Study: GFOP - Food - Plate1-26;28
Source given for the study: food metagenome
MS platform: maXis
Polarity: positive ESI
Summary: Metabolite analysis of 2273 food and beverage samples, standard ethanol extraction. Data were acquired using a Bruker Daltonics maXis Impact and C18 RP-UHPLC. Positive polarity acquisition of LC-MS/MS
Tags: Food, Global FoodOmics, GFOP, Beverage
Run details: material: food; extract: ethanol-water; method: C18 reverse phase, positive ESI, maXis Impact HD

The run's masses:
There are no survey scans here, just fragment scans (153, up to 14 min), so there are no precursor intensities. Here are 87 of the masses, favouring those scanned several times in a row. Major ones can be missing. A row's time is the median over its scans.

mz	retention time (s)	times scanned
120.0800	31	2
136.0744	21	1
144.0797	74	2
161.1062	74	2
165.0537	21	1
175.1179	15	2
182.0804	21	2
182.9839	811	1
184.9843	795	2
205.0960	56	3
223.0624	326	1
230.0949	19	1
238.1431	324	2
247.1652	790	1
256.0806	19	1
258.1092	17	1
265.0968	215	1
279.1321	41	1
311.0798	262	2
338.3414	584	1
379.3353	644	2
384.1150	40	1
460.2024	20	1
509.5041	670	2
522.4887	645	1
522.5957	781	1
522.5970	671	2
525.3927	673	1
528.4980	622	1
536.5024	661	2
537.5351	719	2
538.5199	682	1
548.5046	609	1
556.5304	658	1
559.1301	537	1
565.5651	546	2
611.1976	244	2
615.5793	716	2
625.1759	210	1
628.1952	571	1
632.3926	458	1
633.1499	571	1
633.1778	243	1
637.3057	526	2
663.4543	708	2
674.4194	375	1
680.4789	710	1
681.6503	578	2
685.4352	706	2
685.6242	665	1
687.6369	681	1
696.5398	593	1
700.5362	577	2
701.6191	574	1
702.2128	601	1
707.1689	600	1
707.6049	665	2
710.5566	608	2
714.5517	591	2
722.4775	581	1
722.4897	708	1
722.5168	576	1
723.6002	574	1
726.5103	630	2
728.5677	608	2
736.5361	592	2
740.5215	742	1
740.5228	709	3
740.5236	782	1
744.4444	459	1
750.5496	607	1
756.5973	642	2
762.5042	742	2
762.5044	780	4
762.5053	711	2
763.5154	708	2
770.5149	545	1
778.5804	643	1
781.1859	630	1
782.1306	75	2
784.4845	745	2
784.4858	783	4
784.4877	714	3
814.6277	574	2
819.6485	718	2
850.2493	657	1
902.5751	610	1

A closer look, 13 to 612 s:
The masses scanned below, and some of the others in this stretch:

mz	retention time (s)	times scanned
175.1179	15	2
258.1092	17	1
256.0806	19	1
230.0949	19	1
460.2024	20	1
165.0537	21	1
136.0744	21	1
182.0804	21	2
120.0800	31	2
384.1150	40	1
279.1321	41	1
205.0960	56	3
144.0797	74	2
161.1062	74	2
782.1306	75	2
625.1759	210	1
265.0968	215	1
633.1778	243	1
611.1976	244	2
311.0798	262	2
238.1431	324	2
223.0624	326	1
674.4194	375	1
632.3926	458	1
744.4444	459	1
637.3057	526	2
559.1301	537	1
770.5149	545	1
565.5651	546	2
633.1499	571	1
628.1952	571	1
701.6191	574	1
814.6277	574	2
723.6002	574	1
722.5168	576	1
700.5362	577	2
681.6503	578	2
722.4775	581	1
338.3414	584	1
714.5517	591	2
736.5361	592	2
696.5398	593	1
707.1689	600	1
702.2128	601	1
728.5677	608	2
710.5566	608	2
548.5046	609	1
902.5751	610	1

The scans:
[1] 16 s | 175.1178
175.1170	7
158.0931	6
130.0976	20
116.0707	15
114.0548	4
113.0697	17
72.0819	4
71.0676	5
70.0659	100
Neutral losses: CH3NO to 130.0976. [M+H]+ of C6H14N4O2, probably Arginine, NC(N)=NCCCC(N)C(=O)O. Estimated probability 0.84. Likely class: Carboxylic acids and derivatives.
Ranked candidates for C6H14N4O2 [M+H]+: Arginine, NC(N)=NCCCC(N)C(=O)O (0.84) | other (0.16)

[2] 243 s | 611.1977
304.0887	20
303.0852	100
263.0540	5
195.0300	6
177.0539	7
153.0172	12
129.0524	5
Tentatively Hesperidin, COc1ccc(C2CC(=O)c3c(O)cc(OC4OC(COC5OC(C)C(O)C(O)C5O)C(O)C(O)C4O)cc3O2)cc1O or a related isomer (C28H34O15, [M+H]+). Estimated probability 0.52.

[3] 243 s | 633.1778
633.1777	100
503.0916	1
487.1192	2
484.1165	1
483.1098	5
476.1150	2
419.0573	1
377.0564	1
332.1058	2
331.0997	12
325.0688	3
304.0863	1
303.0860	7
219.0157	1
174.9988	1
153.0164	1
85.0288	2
Elutes with scan 2, and together they fit one molecule, C28H34O15, as [M+H]+ there and [M+Na]+ here. Going by this scan only: Neutral losses: C6H10O4 to 487.1192. Assigned ions: 303.0860 C16H15O6+, 85.0288 C4H5O2+. Likely Neohesperidin, COc1ccc(C2CC(=O)c3c(O)cc(OC4OC(CO)C(O)C(O)C4OC4OC(C)C(O)C(O)C4O)cc3O2)cc1O or a close isomer (C28H34O15, [M+Na]+). Estimated probability 0.86.
Ranked candidates for C28H34O15 [M+Na]+: Neohesperidin, COc1ccc(C2CC(=O)c3c(O)cc(OC4OC(CO)C(O)C(O)C4OC4OC(C)C(O)C(O)C4O)cc3O2)cc1O (0.09) | Hesperidin, COc1ccc(C2CC(=O)c3c(O)cc(OC4OC(COC5OC(C)C(O)C(O)C5O)C(O)C(O)C4O)cc3O2)cc1O (0.06) | COc1cc(C2CC(=O)c3c(O)cc(OC4OC(CO)C(O)C(O)C4OC4OC(C)C(O)C(O)C4O)cc3O2)ccc1O (0.06) | COc1ccc(C=CC(=O)c2c(O)cc(OC3OC(CO)C(O)C(O)C3OC3OC(C)C(O)C(O)C3O)cc2O)cc1O (0.06) | Clematin, COc1cc(C2CC(=O)c3c(O)cc(OC4OC(COC5OC(C)C(O)C(O)C5O)C(O)C(O)C4O)cc3O2)ccc1O (0.04) | other (0.69)

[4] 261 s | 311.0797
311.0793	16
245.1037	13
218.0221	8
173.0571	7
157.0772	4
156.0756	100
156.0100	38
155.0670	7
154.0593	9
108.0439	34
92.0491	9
[M+H]+ of C12H14N4O4S, probably Sulfadimethoxine, COc1cc(NS(=O)(=O)c2ccc(N)cc2)nc(OC)n1. Estimated probability 0.79.
Ranked candidates for C12H14N4O4S [M+H]+: Sulfadimethoxine, COc1cc(NS(=O)(=O)c2ccc(N)cc2)nc(OC)n1 (0.79) | sulphamoprine, COc1cc(OC)nc(NS(=O)(=O)c2ccc(N)cc2)n1 (0.09) | Sulfadoxine, COc1ncnc(NS(=O)(=O)c2ccc(N)cc2)c1OC (0.05) | other (0.07)

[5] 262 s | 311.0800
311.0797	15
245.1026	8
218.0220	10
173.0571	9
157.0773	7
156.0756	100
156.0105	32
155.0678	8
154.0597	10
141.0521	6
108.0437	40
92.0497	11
Fragments: 156.0756 C6H10N3O2+, 156.0105 C6H6NO2S+, 108.0437 C6H6NO+. [M+H]+ of C12H14N4O4S, probably Sulfadimethoxine, COc1cc(NS(=O)(=O)c2ccc(N)cc2)nc(OC)n1. Estimated probability 0.79.
Ranked candidates for C12H14N4O4S [M+H]+: Sulfadimethoxine, COc1cc(NS(=O)(=O)c2ccc(N)cc2)nc(OC)n1 (0.79) | sulphamoprine, COc1cc(OC)nc(NS(=O)(=O)c2ccc(N)cc2)n1 (0.09) | Sulfadoxine, COc1ncnc(NS(=O)(=O)c2ccc(N)cc2)c1OC (0.05) | other (0.07)

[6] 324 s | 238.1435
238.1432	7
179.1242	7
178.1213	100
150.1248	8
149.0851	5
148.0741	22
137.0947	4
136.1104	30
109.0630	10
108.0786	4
Neutral losses: C2H4O2 to 178.1213. Fragment formulas: 178.1213 C11H16NO+, 136.1104 C9H14N+. C13H20NO3+; most likely C13H19NO3 as [M+H]+. No structure assigned. Estimated probability 0.86.

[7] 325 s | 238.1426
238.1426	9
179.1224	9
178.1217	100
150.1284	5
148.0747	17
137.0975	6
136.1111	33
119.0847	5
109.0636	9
Neutral losses: C2H4O2 to 178.1217. C13H20NO3+; most likely C13H19NO3 as [M+H]+. No structure assigned. Estimated probability 0.86.

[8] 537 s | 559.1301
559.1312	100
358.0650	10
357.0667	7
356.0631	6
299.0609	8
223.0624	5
Reads as siloxane background ion. A better scan would help confirm this. Estimated probability 0.93.

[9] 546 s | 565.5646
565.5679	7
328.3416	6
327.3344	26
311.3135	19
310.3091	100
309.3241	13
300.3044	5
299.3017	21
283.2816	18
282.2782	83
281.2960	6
Assigned ions: 327.3344 C20H43N2O+, 310.3091 C20H40NO+, 282.2782 C18H36NO+. Tentatively N-[2-(hexadecanoylamino)ethyl]octadecanamide, CCCCCCCCCCCCCCCCCC(=O)NCCNC(=O)CCCCCCCCCCCCCCC or a related isomer (C36H72N2O2, [M+H]+). Estimated probability 0.52.
Ranked candidates for C36H72N2O2 [M+H]+: N-[2-(hexadecanoylamino)ethyl]octadecanamide, CCCCCCCCCCCCCCCCCC(=O)NCCNC(=O)CCCCCCCCCCCCCCC (0.43) | other (0.57)

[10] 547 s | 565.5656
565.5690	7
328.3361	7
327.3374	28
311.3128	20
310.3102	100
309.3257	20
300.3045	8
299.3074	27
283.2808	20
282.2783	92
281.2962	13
Tentatively N-[2-(hexadecanoylamino)ethyl]octadecanamide, CCCCCCCCCCCCCCCCCC(=O)NCCNC(=O)CCCCCCCCCCCCCCC or a related isomer (C36H72N2O2, [M+H]+). Estimated probability 0.52.
Ranked candidates for C36H72N2O2 [M+H]+: N-[2-(hexadecanoylamino)ethyl]octadecanamide, CCCCCCCCCCCCCCCCCC(=O)NCCNC(=O)CCCCCCCCCCCCCCC (0.43) | other (0.57)

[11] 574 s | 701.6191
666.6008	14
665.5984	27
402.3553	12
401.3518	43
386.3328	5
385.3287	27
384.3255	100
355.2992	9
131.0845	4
Neutral losses: 2 H2O to 665.5984. Best ion formula, uncertain: C44H81N2O4+. Estimated probability 0.67.
Ranked candidates for C44H80N2O4 [M+H]+: CCCCCCC(O)CCCCCCCCCCC(=O)NCc1cccc(CNC(=O)CCCCCCCCCCC(O)CCCCCC)c1 (0.28) | CCCCCCC(O)CCCCCCCCCCC(=O)NCc1ccc(CNC(=O)CCCCCCCCCCC(O)CCCCCC)cc1 (0.17) | CCCCCCCC(O)CCCCCCCCCC(=O)NCc1cccc(CNC(=O)CCCCCCCCCC(O)CCCCCCC)c1 (0.03) | other (0.52)

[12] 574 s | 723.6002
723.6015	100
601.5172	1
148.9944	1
Best ion formula, uncertain: C46H79N2O4+. A better scan would help confirm this.

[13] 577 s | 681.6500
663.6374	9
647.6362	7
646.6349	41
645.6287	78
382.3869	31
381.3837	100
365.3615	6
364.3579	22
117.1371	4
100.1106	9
Neutral losses: 2 H2O to 645.6287. Tentatively CCCCCCC(O)CCCCCCCCCCC(=O)NCCCCCCNC(=O)CCCCCCCCCCC(O)CCCCCC or a related isomer (C42H84N2O4, [M+H]+). Estimated probability 0.51. Likely class: Fatty Acyls.

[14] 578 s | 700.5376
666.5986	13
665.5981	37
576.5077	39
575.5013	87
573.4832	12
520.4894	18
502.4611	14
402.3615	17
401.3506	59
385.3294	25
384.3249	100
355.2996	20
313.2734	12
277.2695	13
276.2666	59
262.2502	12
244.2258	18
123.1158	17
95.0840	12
Probably HexCer 33:2;O3, C39H73NO9, as [M+H]+. A better scan would help confirm this. Estimated probability 0.87.

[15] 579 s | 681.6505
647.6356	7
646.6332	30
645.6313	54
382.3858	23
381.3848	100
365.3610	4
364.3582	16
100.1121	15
Neutral losses: 2 H2O to 645.6313. Tentatively CCCCCCC(O)CCCCCCCCCCC(=O)NCCCCCCNC(=O)CCCCCCCCCCC(O)CCCCCC or a related isomer (C42H84N2O4, [M+H]+). Estimated probability 0.51. Likely class: Fatty Acyls.

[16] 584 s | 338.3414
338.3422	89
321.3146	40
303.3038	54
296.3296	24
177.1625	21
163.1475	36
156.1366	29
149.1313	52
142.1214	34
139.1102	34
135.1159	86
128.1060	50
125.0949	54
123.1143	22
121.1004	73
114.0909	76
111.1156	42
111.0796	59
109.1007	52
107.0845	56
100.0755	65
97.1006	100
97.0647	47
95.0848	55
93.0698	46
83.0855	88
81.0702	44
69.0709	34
Neutral losses: NH3 to 321.3146, H2O + NH3 to 303.3038, C2H2O to 296.3296. Assigned ions: 135.1159 C10H15+, 97.1006 C7H13+, 83.0855 C6H11+. A weak lead: FA 22:1 amide, C22H43NO, [M+H]+. Estimated probability 0.98.

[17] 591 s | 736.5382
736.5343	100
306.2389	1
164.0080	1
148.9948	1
Best ion formula, uncertain: C42H74NO9+. A better scan would help confirm this. Estimated probability 0.69.

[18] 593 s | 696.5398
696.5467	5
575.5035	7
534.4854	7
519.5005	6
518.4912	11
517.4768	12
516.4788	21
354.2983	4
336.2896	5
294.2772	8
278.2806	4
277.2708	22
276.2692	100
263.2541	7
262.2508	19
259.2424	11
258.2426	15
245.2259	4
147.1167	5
Neutral losses: C6H12O6 to 516.4788. A weak lead: HexCer 34:3;O2, C40H73NO8, [M+H]+. Estimated probability 0.56.

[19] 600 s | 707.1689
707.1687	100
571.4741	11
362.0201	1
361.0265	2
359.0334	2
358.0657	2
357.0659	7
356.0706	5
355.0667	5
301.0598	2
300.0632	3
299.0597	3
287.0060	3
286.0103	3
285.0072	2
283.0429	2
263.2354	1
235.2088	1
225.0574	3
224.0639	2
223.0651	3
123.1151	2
Reads as siloxane background ion. A better scan would help confirm this. Estimated probability 0.92.

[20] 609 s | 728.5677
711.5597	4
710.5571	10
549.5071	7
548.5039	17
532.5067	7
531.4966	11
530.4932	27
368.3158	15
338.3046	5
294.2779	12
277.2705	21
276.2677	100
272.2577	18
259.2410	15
Peaks explained: 530.4932 C35H64NO2+, 276.2677 C19H34N+, 272.2577 C16H34NO2+. [M+H]+ of HexCer 35:2;O3, C41H77NO9. Estimated probability 0.96.

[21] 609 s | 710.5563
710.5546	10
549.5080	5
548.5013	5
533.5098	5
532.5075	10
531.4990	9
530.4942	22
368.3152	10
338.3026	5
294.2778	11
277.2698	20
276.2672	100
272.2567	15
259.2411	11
Elutes with scan 20, and together they fit one molecule, C41H77NO9, as [M+H]+ there and [M+H-H2O]+ here. That would make the ion C41H76NO8+.

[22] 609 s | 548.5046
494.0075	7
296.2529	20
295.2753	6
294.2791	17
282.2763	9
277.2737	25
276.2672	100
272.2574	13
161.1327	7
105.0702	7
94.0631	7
The ion is C35H66NO3+. Estimated probability 0.99.

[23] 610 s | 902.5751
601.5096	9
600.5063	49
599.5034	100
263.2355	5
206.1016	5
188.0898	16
C47H85NO13P+; most likely C47H84NO13P as [M+H]+. No structure assigned. Estimated probability 0.98.
Ranked candidates for C47H84NO13P [M+H]+: CCCCCC=CCC=CCCCCCCCC(=O)OCC(COP(=O)(O)OCCNCC1(O)OCC(O)C(O)C1O)OC(=O)CCCCCCCC=CCC=CCCCCC (in silico) (0.22) | other (0.78)

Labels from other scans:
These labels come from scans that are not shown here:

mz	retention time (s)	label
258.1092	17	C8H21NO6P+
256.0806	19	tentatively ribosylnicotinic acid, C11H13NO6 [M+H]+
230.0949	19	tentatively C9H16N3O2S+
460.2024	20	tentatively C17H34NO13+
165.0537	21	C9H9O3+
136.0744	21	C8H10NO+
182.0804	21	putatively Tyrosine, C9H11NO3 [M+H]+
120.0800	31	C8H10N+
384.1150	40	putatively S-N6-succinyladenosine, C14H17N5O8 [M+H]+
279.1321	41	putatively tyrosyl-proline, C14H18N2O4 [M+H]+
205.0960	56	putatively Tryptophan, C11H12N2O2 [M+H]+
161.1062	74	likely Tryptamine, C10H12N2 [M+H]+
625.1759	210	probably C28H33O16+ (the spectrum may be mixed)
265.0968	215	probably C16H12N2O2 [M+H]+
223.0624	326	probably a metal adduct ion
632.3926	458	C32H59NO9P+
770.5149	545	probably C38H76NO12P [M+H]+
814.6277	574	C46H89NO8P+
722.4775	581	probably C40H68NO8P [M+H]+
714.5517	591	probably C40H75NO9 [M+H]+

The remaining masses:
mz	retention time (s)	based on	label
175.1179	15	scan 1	likely Arginine, C6H14N4O2 [M+H]+
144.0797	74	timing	probably [M+H-NH3]+ of the molecule that gives 161.1062 (likely Tryptamine)
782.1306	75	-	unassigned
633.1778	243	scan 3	likely Neohesperidin or an isomer, C28H34O15 [M+Na]+
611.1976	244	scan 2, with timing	tentatively Hesperidin or an isomer, C28H34O15 [M+H]+, though it may just be [M+H]+ of the molecule that gives 633.1778 (likely Neohesperidin or an isomer)
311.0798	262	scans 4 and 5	likely Sulfadimethoxine, C12H14N4O4S [M+H]+, often an added standard
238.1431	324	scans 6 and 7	probably C13H19NO3 [M+H]+
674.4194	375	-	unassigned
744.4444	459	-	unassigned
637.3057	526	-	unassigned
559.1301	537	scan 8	probably a siloxane background ion
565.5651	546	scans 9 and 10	tentatively N-[2-(hexadecanoylamino)ethyl]octadecanamide or an isomer, C36H72N2O2 [M+H]+, usually a lab contaminant
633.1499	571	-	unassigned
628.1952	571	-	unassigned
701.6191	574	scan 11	tentatively C44H81N2O4+
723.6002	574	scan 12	tentatively C46H79N2O4+
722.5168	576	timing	probably [M+Na]+ of the molecule that gives 700.5362 (likely HexCer 33:2;O3)
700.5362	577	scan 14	likely HexCer 33:2;O3, C39H73NO9 [M+H]+
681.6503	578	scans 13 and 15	tentatively CCCCCCC(O)CCCCCCCCCCC(=O)NCCCCCCNC(=O)CCCCCCCCCCC(O)CCCCCC or an isomer, C42H84N2O4 [M+H]+, usually a lab contaminant
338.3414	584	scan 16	tentatively FA 22:1 amide, C22H43NO [M+H]+, usually a lab contaminant
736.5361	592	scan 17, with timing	tentatively C42H74NO9+, though it may just be [M+Na]+ of the molecule that gives 714.5517 (C40H75NO9)
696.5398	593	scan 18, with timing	tentatively HexCer 34:3;O2, C40H73NO8 [M+H]+, though it may just be [M+H-H2O]+ of the molecule that gives 714.5517 (C40H75NO9)
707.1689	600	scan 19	probably a siloxane background ion
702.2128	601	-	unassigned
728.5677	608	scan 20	HexCer 35:2;O3, C41H77NO9 [M+H]+
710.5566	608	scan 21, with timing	probably [M+H-H2O]+ of the molecule that gives 728.5677 (HexCer 35:2;O3)
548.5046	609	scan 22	C35H66NO3+
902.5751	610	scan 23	probably C47H84NO13P [M+H]+

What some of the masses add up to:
- At 74 s, 2 masses probably come from one molecule, likely Tryptamine (C10H12N2): 161.1062 [M+H]+ and 144.0797 [M+H-NH3]+.
- At 577 s, 2 masses probably come from one molecule, likely HexCer 33:2;O3 (C39H73NO9): 700.5362 [M+H]+ and 722.5168 [M+Na]+.
- At 608 s, 2 masses probably come from one molecule, HexCer 35:2;O3 (C41H77NO9): 728.5677 [M+H]+ and 710.5566 [M+H-H2O]+.